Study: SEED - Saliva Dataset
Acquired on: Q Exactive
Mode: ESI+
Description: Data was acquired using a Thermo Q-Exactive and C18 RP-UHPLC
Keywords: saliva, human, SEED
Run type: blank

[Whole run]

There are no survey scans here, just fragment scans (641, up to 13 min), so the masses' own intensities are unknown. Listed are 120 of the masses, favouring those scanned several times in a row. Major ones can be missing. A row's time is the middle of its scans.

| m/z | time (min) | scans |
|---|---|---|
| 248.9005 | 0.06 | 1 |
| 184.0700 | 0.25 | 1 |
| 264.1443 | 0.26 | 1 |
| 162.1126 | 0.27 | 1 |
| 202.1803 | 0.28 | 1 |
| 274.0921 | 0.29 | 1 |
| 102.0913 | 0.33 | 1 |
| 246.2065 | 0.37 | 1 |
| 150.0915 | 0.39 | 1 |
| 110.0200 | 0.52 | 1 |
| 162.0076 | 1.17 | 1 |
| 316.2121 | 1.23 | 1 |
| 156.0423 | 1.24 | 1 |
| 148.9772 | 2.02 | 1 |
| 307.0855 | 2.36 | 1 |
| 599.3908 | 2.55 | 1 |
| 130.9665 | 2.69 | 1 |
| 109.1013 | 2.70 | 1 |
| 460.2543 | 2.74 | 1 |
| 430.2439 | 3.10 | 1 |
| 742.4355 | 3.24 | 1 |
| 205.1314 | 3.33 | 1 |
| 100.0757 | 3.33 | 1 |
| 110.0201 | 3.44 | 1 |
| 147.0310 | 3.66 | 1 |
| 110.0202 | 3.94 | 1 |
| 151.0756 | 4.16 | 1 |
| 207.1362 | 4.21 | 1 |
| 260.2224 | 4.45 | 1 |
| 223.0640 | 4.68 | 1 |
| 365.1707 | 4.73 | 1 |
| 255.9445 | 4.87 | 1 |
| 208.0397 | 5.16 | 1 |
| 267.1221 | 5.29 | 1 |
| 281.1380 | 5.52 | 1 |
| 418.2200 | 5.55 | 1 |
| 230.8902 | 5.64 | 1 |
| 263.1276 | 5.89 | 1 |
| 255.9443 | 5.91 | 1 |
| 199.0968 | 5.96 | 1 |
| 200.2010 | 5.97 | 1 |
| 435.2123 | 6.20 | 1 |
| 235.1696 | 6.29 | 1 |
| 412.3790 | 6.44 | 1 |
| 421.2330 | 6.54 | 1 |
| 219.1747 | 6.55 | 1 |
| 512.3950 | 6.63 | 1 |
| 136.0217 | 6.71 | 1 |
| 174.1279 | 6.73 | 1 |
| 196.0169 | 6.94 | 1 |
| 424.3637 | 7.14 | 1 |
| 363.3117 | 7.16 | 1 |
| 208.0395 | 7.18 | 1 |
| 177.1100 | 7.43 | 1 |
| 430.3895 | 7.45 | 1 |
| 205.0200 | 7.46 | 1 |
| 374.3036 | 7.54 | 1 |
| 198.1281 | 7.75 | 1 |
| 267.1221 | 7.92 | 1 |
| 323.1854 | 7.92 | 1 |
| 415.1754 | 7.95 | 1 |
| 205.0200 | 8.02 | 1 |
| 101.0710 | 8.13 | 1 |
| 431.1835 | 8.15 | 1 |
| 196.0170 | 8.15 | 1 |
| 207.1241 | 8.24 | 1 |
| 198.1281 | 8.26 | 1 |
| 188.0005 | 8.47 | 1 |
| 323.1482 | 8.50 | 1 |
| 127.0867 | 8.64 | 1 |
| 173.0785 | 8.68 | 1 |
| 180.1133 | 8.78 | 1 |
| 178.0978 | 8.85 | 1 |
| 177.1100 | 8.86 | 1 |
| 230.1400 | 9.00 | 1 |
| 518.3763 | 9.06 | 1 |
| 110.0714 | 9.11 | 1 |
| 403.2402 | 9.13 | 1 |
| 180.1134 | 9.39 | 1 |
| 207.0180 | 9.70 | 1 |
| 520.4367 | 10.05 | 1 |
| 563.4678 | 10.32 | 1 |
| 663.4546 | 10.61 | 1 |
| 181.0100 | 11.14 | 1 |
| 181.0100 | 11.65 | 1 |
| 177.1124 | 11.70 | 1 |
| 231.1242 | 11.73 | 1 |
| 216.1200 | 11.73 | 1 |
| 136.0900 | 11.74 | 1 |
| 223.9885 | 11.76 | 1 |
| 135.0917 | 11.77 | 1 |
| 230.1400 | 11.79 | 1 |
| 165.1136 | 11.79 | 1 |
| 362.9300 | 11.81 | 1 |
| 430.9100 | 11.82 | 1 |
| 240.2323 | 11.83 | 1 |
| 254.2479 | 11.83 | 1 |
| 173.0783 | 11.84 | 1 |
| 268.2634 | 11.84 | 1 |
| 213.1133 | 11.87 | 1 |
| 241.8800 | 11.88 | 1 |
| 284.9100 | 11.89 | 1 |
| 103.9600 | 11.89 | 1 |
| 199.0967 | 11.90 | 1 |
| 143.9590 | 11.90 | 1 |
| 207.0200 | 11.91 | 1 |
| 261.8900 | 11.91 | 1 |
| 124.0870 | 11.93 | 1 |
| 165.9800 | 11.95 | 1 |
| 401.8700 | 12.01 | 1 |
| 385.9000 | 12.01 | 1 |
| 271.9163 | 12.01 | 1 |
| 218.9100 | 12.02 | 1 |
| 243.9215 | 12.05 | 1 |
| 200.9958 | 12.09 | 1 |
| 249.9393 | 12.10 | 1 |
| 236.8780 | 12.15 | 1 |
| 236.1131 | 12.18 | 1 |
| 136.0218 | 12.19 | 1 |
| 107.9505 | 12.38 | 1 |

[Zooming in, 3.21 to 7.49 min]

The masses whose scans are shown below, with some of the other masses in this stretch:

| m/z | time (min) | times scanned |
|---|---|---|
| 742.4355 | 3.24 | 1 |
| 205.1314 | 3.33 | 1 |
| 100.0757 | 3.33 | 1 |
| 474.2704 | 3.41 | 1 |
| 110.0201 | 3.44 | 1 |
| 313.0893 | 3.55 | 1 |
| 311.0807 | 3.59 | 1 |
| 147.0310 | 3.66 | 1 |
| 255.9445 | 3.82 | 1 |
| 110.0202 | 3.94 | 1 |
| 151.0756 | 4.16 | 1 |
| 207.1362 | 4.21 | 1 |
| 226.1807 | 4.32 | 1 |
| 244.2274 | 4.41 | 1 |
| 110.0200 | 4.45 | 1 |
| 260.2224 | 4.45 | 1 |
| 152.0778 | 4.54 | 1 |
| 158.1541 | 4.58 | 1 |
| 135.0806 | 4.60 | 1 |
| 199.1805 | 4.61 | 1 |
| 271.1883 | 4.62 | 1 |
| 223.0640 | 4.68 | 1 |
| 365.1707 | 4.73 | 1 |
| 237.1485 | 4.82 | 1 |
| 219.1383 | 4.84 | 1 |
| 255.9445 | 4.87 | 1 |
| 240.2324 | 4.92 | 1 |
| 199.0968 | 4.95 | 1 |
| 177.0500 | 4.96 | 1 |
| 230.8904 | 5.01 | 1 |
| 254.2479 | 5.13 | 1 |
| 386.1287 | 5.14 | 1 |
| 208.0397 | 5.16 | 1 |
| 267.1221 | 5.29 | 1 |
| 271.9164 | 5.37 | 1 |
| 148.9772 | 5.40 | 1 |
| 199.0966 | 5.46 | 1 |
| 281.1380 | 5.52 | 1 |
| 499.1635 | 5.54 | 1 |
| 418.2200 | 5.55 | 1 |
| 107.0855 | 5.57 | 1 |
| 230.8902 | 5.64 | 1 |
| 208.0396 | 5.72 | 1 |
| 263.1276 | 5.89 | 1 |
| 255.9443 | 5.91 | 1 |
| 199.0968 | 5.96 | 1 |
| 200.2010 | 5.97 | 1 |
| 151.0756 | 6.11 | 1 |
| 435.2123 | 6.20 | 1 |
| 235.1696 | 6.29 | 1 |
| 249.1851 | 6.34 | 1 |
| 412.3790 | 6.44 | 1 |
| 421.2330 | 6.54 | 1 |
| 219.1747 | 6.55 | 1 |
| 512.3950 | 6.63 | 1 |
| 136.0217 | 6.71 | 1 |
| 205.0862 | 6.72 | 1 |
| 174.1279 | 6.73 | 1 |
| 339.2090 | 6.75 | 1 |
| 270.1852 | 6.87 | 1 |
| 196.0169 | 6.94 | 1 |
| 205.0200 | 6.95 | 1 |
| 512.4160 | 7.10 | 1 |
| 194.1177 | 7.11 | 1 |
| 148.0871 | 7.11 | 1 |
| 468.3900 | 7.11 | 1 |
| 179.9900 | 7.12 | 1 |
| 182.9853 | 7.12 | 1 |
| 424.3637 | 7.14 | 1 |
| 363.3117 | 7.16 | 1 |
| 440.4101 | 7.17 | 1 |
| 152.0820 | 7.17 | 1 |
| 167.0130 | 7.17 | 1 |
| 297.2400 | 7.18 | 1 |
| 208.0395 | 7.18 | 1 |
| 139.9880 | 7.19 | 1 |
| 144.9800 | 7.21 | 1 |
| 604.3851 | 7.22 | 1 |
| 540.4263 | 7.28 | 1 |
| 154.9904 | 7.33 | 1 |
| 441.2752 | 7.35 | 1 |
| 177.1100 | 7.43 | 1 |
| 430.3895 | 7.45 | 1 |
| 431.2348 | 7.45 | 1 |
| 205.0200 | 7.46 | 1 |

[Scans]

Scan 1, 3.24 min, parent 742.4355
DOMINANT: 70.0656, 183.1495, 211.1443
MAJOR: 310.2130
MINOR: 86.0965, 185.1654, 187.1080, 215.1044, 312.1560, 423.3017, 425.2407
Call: C34H60N7O11+; most likely C34H59N7O11 as [M+H]+. No structure assigned. Likely class: Carboxylic acids and derivatives.
Annotated peaks: 70.0656 C4H8N+ | 86.0965 C5H12N+ | 183.1495 C10H19N2O+ | 185.1654 C10H21N2O+ | 187.1080 C8H15N2O3+ | 211.1443 C11H19N2O2+ | 215.1044 C10H11N6+ | 310.2130 C16H28N3O3+ | 423.3017 C27H39N2O2+

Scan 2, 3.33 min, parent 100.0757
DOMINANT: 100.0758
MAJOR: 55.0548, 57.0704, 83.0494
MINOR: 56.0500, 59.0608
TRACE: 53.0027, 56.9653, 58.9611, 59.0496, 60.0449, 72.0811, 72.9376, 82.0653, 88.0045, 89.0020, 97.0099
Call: Composition C5H10NO+; not identified further.
Annotated peaks: 55.0548 C4H7+ (loss of CH3NO) | 56.0500 C3H6N+ (loss of C2H4O) | 57.0704 C4H9+ (loss of HNCO) | 72.0811 C4H10N+ (loss of CO) | 82.0653 C5H8N+ (loss of H2O) | 83.0494 C5H7O+ (loss of NH3) | 100.0758 C5H10NO+ (precursor)

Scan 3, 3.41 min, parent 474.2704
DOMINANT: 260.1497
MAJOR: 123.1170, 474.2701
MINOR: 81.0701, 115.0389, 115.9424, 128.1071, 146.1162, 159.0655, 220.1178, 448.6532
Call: C23H40NO9+; most likely C23H39NO9 as [M+H]+. No structure assigned. Likely class: Carboxylic acids and derivatives.
Annotated peaks: 81.0701 C6H9+ | 115.0389 C5H7O3+ | 123.1170 C9H15+ | 128.1071 C7H14NO+ | 159.0655 C7H11O4+ | 220.1178 C9H18NO5+ | 260.1497 C12H22NO5+ | 474.2701 C23H40NO9+ (precursor)
Ranked candidates for C23H39NO9 [M+H]+: COC(=O)CCC(=O)OCCOCCN1C(C)(C)CC(OC(=O)CCC(=O)OC)CC1(C)C (in silico): 22% | other: 78%

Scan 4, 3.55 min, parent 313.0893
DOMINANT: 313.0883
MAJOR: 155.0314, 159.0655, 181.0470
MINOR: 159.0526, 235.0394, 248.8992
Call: C12H18NaO8+; most likely C12H18O8 as [M+Na]+. No structure assigned.
Annotated peaks: 155.0314 C5H8NaO4+ | 159.0655 C7H11O4+ | 181.0470 C7H10NaO4+ | 313.0883 C12H18NaO8+ (precursor)
Ranked candidates for C12H18O8 [M+Na]+: COC(=O)CCC(=O)OCCOC(=O)CCC(=O)OC: 17% | 2-(2-acetyloxypropanoyloxy)ethyl 2-acetyloxypropanoate, CC(=O)OC(C)C(=O)OCCOC(=O)C(C)OC(C)=O: 11% | 2,3-diacetyloxypropyl 2-acetyloxypropanoate, CC(=O)OCC(COC(=O)C(C)OC(C)=O)OC(C)=O: 10% | 2-(3-acetyloxypropanoyloxy)ethyl 3-acetyloxypropanoate, CC(=O)OCCC(=O)OCCOC(=O)CCOC(C)=O: 9% | other: 53%

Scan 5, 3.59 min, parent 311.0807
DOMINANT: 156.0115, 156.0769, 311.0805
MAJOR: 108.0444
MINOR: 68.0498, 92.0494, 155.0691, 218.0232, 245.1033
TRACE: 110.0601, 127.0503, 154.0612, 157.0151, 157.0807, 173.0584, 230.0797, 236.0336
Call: Sulfadimethoxine, C12H14N4O4S, [M+H]+, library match (level 2). SMILES COc1cc(NS(=O)(=O)c2ccc(N)cc2)nc(OC)n1 Ambiguous: Sulfadoxine (COc1ncnc(NS(=O)(=O)c2ccc(N)cc2)c1OC) fits too. Belongs to Benzenoids > Benzene and substituted derivatives.
Annotated peaks: 92.0494 C6H6N+ | 108.0444 C6H6NO+ | 110.0601 C6H8NO+ | 127.0503 C5H7N2O2+ | 154.0612 C6H8N3O2+ | 156.0115 C6H6NO2S+ | 156.0769 C6H10N3O2+ | 218.0232 C6H8N3O4S+ (loss of C6H7N) | 245.1033 C12H13N4O2+ (loss of H2O2S) | 311.0805 C12H15N4O4S+ (precursor)

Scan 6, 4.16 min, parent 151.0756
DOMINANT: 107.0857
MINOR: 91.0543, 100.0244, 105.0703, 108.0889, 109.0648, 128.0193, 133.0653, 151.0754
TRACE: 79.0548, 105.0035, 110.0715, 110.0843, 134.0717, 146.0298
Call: C9H11O2+; most likely C9H10O2 as [M+H]+. No structure assigned. Likely class: Benzene and substituted derivatives.
Annotated peaks: 91.0543 C7H7+ (loss of C2H4O2) | 105.0703 C8H9+ (loss of CH2O2) | 107.0857 C8H11+ (loss of CO2) | 109.0648 C7H9O+ (loss of C2H2O) | 133.0653 C9H9O+ (loss of H2O) | 151.0754 C9H11O2+ (precursor)
Ranked candidates for C9H10O2 [M+H]+: 3,4-Dimethylbenzoic acid, Cc1ccc(C(=O)O)cc1C: 22% | Hydrocinnamic acid, O=C(O)CCc1ccccc1: 9% | 3,5-dimethylbenzoic acid, Cc1cc(C)cc(C(=O)O)c1: 8% | 2,3-dimethylbenzoic acid, Cc1cccc(C(=O)O)c1C: 7% | 2,4-dimethylbenzoic acid, Cc1ccc(C(=O)O)c(C)c1: 5% | other: 49%

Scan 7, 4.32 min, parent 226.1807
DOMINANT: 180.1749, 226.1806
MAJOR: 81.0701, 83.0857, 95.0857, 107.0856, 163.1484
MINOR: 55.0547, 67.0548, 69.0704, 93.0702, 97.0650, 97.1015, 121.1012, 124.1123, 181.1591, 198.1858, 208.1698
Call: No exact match. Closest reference: FA 13:1;O2 ([M+H-H2O]+ 227.1642), shifted by -0.9840 (+HN -O). That gives C13H24NO2+. Likely change: O replaced by NH (such as acid to amide). The link is tentative.
Annotated peaks: 55.0547 C4H7+ | 67.0548 C5H7+ | 69.0704 C5H9+ | 81.0701 C6H9+ | 83.0857 C6H11+ | 93.0702 C7H9+ | 95.0857 C7H11+ | 97.0650 C6H9O+ | 97.1015 C7H13+ | 107.0856 C8H11+ | 121.1012 C9H13+ | 124.1123 C8H14N+ | 163.1484 C12H19+ (loss of CH5NO2) | 180.1749 C12H22N+ (loss of CH2O2) | 181.1591 C12H21O+ (loss of CH3NO) | 226.1806 C13H24NO2+ (precursor)

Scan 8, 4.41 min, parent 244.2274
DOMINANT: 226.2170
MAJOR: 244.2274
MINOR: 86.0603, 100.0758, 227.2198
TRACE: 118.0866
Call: C14H30NO2+; most likely C14H29NO2 as [M+H]+. No structure assigned.
Annotated peaks: 86.0603 C4H8NO+ | 100.0758 C5H10NO+ | 226.2170 C14H28NO+ (loss of H2O) | 244.2274 C14H30NO2+ (precursor)

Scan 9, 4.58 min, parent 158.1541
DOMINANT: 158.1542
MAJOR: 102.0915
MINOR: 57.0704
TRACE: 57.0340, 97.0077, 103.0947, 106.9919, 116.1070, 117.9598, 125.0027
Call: Composition C9H20NO+; not identified further. Possibly formed in the source.
Annotated peaks: 57.0704 C4H9+ | 102.0915 C5H12NO+ (loss of C4H8) | 116.1070 C6H14NO+ (loss of C3H6) | 158.1542 C9H20NO+ (precursor)

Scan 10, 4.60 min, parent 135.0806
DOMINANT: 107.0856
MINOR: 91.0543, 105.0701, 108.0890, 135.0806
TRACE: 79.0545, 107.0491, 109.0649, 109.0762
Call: Composition C9H11O+; not identified further. Likely class: Benzene and substituted derivatives.
Annotated peaks: 91.0543 C7H7+ (loss of C2H4O) | 105.0701 C8H9+ (loss of CH2O) | 107.0491 C7H7O+ (loss of C2H4) | 107.0856 C8H11+ (loss of CO) | 109.0649 C7H9O+ (loss of C2H2) | 135.0806 C9H11O+ (precursor)

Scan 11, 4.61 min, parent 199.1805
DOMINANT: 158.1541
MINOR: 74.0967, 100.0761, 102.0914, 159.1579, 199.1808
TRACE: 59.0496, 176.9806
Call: Composition C11H23N2O+; not identified further. Likely class: Organic carbonic acids and derivatives.
Annotated peaks: 74.0967 C4H12N+ | 100.0761 C5H10NO+ (loss of C6H13N) | 102.0914 C5H12NO+ (loss of C6H11N) | 158.1541 C9H20NO+ (loss of C2H3N) | 199.1808 C11H23N2O+ (precursor)

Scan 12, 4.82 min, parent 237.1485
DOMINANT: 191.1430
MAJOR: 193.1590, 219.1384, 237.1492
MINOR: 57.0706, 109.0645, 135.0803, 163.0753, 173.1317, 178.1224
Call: C14H21O3+; most likely C14H20O3 as [M+H]+. No structure assigned.
Annotated peaks: 57.0706 C4H9+ | 109.0645 C7H9O+ | 135.0803 C9H11O+ | 163.0753 C10H11O2+ (loss of C4H10O) | 191.1430 C13H19O+ (loss of CH2O2) | 193.1590 C13H21O+ (loss of CO2) | 219.1384 C14H19O2+ (loss of H2O) | 237.1492 C14H21O3+ (precursor)

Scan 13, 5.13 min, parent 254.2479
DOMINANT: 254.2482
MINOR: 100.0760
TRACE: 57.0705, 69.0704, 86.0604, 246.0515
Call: Composition C16H32NO+; not identified further.
Annotated peaks: 57.0705 C4H9+ | 69.0704 C5H9+ | 86.0604 C4H8NO+ | 100.0760 C5H10NO+ | 254.2482 C16H32NO+ (precursor)

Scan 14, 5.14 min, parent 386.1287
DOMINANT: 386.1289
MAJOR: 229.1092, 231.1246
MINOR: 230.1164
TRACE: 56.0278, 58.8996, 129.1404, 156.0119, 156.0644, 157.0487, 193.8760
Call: C18H20N5O3S+; most likely C18H19N5O3S as [M+H]+. No structure assigned. Likely class: Benzene and substituted derivatives.
Annotated peaks: 156.0119 C6H6NO2S+ | 229.1092 C12H13N4O+ | 230.1164 C12H14N4O+• | 231.1246 C12H15N4O+ | 386.1289 C18H20N5O3S+ (precursor)
Ranked candidates for C18H19N5O3S [M+H]+: Nc1ccc(S(=O)(=O)Nc2nc3ccccc3nc2N2CCOCC2)cc1: 11% | other: 89%

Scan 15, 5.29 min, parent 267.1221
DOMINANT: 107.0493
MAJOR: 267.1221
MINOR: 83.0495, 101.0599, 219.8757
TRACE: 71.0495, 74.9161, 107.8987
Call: Composition C14H19O5+; not identified further.
Annotated peaks: 71.0495 C4H7O+ | 83.0495 C5H7O+ | 101.0599 C5H9O2+ | 107.0493 C7H7O+ | 267.1221 C14H19O5+ (precursor)

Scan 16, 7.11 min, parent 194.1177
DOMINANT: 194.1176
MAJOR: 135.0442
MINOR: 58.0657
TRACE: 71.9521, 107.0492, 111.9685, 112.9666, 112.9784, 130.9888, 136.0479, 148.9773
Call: C11H16NO2+; most likely C11H16NO2 as [M]+. No structure assigned. This scan alone may not settle the call.
Annotated peaks: 58.0657 C3H8N+ | 107.0492 C7H7O+ (loss of C4H9NO) | 135.0442 C8H7O2+ (loss of C3H9N) | 194.1176 C11H16NO2+ (precursor)
Ranked candidates for C11H16NO2 [M]+: (4-carboxyphenyl)methyl-trimethylazanium, C[N+](C)(C)Cc1ccc(C(=O)O)cc1: 43% | (3-carboxyphenyl)methyl-trimethylazanium, C[N+](C)(C)Cc1cccc(C(=O)O)c1: 3% | other: 54%

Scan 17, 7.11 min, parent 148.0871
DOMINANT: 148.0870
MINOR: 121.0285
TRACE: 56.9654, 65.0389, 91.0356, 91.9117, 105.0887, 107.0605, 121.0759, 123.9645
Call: Composition C8H10N3+; not identified further.

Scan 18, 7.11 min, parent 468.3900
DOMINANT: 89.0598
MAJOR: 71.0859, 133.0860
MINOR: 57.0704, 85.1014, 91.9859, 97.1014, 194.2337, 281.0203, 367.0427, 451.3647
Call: [M+NH4]+ of C24H50O7; a weak lead is Hexaethylene glycol monododecyl ether, CCCCCCCCCCCCOCCOCCOCCOCCOCCOCCO or something close to it. Likely class: Organooxygen compounds.
Annotated peaks: 57.0704 C4H9+ | 71.0859 C5H11+ | 85.1014 C6H13+ | 97.1014 C7H13+ | 451.3647 C24H51O7+ (loss of NH3)

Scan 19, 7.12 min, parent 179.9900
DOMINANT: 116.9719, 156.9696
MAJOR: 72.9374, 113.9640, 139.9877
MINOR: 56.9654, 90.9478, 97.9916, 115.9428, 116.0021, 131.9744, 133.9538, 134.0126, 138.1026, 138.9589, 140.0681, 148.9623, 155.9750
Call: Likely inorganic or metal-containing ion.

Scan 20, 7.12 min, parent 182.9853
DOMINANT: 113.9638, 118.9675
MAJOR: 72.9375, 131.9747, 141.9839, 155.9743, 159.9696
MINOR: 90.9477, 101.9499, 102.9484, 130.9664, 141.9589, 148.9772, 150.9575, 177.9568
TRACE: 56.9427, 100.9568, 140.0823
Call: Likely inorganic or metal-containing ion.

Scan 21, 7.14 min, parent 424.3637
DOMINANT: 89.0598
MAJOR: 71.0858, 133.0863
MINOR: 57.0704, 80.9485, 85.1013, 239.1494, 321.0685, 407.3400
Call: [M+NH4]+ of C22H46O6; a weak lead is Laureth-5, CCCCCCCCCCCCOCCOCCOCCOCCOCCO or something close to it. Likely class: Organooxygen compounds.
Annotated peaks: 57.0704 C4H9+ | 71.0858 C5H11+ | 85.1013 C6H13+ | 239.1494 C10H23O6+

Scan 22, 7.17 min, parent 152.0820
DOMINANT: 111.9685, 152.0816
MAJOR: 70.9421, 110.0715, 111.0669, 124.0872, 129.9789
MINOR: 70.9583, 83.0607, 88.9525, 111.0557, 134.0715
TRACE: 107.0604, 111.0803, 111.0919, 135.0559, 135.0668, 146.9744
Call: Tentative composition C7H10N3O+. This scan alone may not settle the call.

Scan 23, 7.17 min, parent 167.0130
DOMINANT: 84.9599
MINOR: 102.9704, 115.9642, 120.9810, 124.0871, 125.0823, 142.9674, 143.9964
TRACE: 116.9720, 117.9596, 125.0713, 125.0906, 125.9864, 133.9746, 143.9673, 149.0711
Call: Likely inorganic or metal-containing ion.

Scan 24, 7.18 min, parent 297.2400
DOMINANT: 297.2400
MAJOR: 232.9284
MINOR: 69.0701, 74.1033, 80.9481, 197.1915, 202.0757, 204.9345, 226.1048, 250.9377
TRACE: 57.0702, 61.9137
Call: Likely inorganic or metal-containing ion. This scan alone may not settle the call.

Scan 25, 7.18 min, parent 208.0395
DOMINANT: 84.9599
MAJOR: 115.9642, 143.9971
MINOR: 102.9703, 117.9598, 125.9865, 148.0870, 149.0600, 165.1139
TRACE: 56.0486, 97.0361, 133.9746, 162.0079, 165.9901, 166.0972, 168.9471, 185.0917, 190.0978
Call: Reads as calcium adduct ion (CaC7H10N3O2+).

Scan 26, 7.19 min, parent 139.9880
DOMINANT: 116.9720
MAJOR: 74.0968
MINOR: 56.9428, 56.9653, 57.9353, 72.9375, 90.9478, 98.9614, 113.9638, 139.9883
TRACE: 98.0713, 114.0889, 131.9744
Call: Likely inorganic or metal-containing ion. This scan alone may not settle the call.

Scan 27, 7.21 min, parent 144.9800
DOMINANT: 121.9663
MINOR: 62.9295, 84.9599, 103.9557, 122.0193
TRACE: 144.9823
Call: Likely inorganic or metal-containing ion.

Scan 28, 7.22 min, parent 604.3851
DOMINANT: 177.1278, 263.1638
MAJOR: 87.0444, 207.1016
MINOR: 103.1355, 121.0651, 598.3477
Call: Likely Cc1cc(CCC(=O)OCCOCCOCCOC(=O)CCc2cc(C)c(O)c(C(C)(C)C)c2)cc(C(C)(C)C)c1O (C34H50O8, [M+NH4]+). Likely class: Benzene and substituted derivatives.
Annotated peaks: 87.0444 C4H7O2+ | 121.0651 C8H9O+ | 177.1278 C12H17O+ (piece *Cc1cc(C)c(O)c(C(C)(C)C)c1) | 207.1016 C12H15O3+ | 263.1638 C16H23O3+ (piece *CCOC(=O)CCc1cc(C)c(O)c(C(C)(C)C)c1)
Ranked candidates for C34H50O8 [M+NH4]+: Cc1cc(CCC(=O)OCCOCCOCCOC(=O)CCc2cc(C)c(O)c(C(C)(C)C)c2)cc(C(C)(C)C)c1O: 84% | other: 16%

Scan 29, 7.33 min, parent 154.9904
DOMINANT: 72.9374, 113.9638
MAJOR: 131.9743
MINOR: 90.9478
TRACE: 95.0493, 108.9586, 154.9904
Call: Likely inorganic or metal-containing ion.

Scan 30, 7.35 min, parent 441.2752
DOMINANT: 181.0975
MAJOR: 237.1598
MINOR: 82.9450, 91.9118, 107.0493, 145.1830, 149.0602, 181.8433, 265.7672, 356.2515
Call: Tentative composition C26H37N2O4+.
Annotated peaks: 107.0493 C7H7O+ | 149.0602 C9H9O2+ | 181.0975 C9H13N2O2+ | 237.1598 C13H21N2O2+
Ranked candidates for C26H36N2O4 [M+H]+: CC(C)(C)c1cc(CCC(=O)NNC(=O)CCc2ccc(O)c(C(C)(C)C)c2)ccc1O: 20% | other: 80%

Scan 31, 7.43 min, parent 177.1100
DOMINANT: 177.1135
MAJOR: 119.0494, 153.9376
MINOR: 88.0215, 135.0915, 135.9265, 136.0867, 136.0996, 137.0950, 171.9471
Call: No confident match or formula.

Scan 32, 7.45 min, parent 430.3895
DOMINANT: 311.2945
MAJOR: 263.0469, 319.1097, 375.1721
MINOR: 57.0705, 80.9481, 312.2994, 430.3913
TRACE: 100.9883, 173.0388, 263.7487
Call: Tentative composition C25H52NO4+. This scan alone may not settle the call.
Annotated peaks: 57.0705 C4H9+ | 311.2945 C20H39O2+ | 430.3913 C25H52NO4+ (precursor)

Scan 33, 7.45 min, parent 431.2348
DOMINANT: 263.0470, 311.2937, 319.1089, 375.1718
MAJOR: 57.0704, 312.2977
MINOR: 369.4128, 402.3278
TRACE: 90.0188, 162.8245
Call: Tentative composition C25H36O4P+. This scan alone may not settle the call.
Annotated peaks: 57.0704 C4H9+ | 263.0470 C13H12O4P+ | 319.1089 C17H20O4P+ | 375.1718 C21H28O4P+ (loss of C4H8)

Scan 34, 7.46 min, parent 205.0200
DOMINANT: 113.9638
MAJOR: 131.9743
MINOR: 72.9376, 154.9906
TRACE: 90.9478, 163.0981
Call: Likely inorganic or metal-containing ion.

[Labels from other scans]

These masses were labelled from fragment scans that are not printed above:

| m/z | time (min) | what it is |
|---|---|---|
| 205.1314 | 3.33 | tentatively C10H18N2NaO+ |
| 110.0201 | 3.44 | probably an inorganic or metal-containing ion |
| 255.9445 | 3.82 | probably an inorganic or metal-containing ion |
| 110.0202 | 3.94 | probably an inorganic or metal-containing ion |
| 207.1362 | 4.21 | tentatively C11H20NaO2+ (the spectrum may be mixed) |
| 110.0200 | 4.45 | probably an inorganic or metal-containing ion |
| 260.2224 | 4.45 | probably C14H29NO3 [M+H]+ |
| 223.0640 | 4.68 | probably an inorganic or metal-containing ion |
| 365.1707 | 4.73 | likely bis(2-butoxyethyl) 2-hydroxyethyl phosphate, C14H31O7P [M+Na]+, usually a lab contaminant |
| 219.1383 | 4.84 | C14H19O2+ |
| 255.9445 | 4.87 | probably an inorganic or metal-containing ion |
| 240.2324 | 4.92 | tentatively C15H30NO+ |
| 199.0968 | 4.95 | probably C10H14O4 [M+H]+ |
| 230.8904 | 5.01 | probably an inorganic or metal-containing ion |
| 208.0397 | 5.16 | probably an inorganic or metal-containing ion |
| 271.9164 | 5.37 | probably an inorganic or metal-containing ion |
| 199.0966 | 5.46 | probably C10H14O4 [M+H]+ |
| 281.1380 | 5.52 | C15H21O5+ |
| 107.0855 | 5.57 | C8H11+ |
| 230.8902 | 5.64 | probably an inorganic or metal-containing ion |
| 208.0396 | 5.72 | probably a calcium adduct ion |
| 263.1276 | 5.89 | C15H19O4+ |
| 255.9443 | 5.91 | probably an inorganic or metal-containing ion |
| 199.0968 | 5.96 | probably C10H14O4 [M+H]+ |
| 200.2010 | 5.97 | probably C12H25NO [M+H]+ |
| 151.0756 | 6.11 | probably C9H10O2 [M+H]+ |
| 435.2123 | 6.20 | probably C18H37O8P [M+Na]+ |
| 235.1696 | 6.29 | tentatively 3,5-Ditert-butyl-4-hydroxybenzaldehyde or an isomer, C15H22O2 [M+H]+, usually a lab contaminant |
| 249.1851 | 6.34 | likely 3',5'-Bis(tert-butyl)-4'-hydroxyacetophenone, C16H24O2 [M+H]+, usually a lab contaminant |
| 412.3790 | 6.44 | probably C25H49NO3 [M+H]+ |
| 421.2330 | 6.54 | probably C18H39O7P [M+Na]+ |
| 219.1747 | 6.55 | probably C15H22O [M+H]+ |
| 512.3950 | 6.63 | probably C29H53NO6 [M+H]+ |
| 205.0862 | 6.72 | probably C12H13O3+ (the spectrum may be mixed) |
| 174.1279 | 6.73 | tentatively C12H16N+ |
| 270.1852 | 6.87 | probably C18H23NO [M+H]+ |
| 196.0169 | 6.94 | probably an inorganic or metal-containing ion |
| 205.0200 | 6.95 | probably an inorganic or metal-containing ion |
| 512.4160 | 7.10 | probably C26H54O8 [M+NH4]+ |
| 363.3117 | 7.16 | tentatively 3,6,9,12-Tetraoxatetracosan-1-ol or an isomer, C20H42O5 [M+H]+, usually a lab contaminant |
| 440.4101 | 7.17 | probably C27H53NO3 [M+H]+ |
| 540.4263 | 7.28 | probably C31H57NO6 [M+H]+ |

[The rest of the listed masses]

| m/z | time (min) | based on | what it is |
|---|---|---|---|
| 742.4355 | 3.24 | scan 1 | probably C34H59N7O11 [M+H]+ |
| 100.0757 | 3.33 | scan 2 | C5H10NO+ |
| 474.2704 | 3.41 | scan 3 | probably C23H39NO9 [M+H]+ |
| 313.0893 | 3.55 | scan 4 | probably C12H18O8 [M+Na]+ |
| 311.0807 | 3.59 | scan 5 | putatively Sulfadimethoxine or an isomer, C12H14N4O4S [M+H]+, often an added standard |
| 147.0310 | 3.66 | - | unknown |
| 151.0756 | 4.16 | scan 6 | probably C9H10O2 [M+H]+ |
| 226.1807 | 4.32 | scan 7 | C13H24NO2+ |
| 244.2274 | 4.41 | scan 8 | probably C14H29NO2 [M+H]+ |
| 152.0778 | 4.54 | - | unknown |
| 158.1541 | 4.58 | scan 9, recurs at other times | C9H20NO+ (perhaps background, or a peak's tail) |
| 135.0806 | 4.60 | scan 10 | C9H11O+ |
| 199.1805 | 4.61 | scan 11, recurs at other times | C11H23N2O+ (perhaps background, or a peak's tail) |
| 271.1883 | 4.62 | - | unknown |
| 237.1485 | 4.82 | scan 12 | probably C14H20O3 [M+H]+ |
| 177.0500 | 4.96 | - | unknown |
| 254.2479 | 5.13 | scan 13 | C16H32NO+ |
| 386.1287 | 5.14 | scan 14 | probably C18H19N5O3S [M+H]+ |
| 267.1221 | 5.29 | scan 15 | C14H19O5+ |
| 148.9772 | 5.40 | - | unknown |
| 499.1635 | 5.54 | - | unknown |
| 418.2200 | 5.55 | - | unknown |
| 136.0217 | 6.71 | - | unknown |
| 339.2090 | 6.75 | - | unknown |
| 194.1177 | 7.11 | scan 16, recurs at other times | probably C11H16NO2 [M]+ (perhaps background, or a peak's tail) |
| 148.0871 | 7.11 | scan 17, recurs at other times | probably C8H10N3+ (perhaps background, or a peak's tail) |
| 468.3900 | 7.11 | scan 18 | tentatively Hexaethylene glycol monododecyl ether or an isomer, C24H50O7 [M+NH4]+, usually a lab contaminant |
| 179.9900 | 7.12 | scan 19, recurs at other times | probably an inorganic or metal-containing ion (perhaps background, or a peak's tail) |
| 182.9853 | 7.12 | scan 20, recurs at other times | probably an inorganic or metal-containing ion (perhaps background, or a peak's tail) |
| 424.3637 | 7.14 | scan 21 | tentatively Laureth-5 or an isomer, C22H46O6 [M+NH4]+, usually a lab contaminant |
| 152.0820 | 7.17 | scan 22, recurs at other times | tentatively C7H10N3O+ (perhaps background, or a peak's tail) |
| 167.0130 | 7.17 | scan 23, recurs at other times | probably an inorganic or metal-containing ion (perhaps background, or a peak's tail) |
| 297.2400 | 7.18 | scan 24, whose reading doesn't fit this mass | unknown |
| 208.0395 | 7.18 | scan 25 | probably a calcium adduct ion |
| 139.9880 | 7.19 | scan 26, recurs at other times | probably an inorganic or metal-containing ion (perhaps background, or a peak's tail) |
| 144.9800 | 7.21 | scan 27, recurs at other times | probably an inorganic or metal-containing ion (perhaps background, or a peak's tail) |
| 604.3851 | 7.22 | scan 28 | likely Cc1cc(CCC(=O)OCCOCCOCCOC(=O)CCc2cc(C)c(O)c(C(C)(C)C)c2)cc(C(C)(C)C)c1O, C34H50O8 [M+NH4]+, usually a lab contaminant |
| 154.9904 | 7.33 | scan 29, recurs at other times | probably an inorganic or metal-containing ion (perhaps background, or a peak's tail) |
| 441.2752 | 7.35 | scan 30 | tentatively C26H37N2O4+ |
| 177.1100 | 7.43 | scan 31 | unknown |
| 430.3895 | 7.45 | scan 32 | tentatively C25H52NO4+ |
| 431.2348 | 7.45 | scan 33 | tentatively C25H36O4P+ |
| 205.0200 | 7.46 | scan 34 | probably an inorganic or metal-containing ion |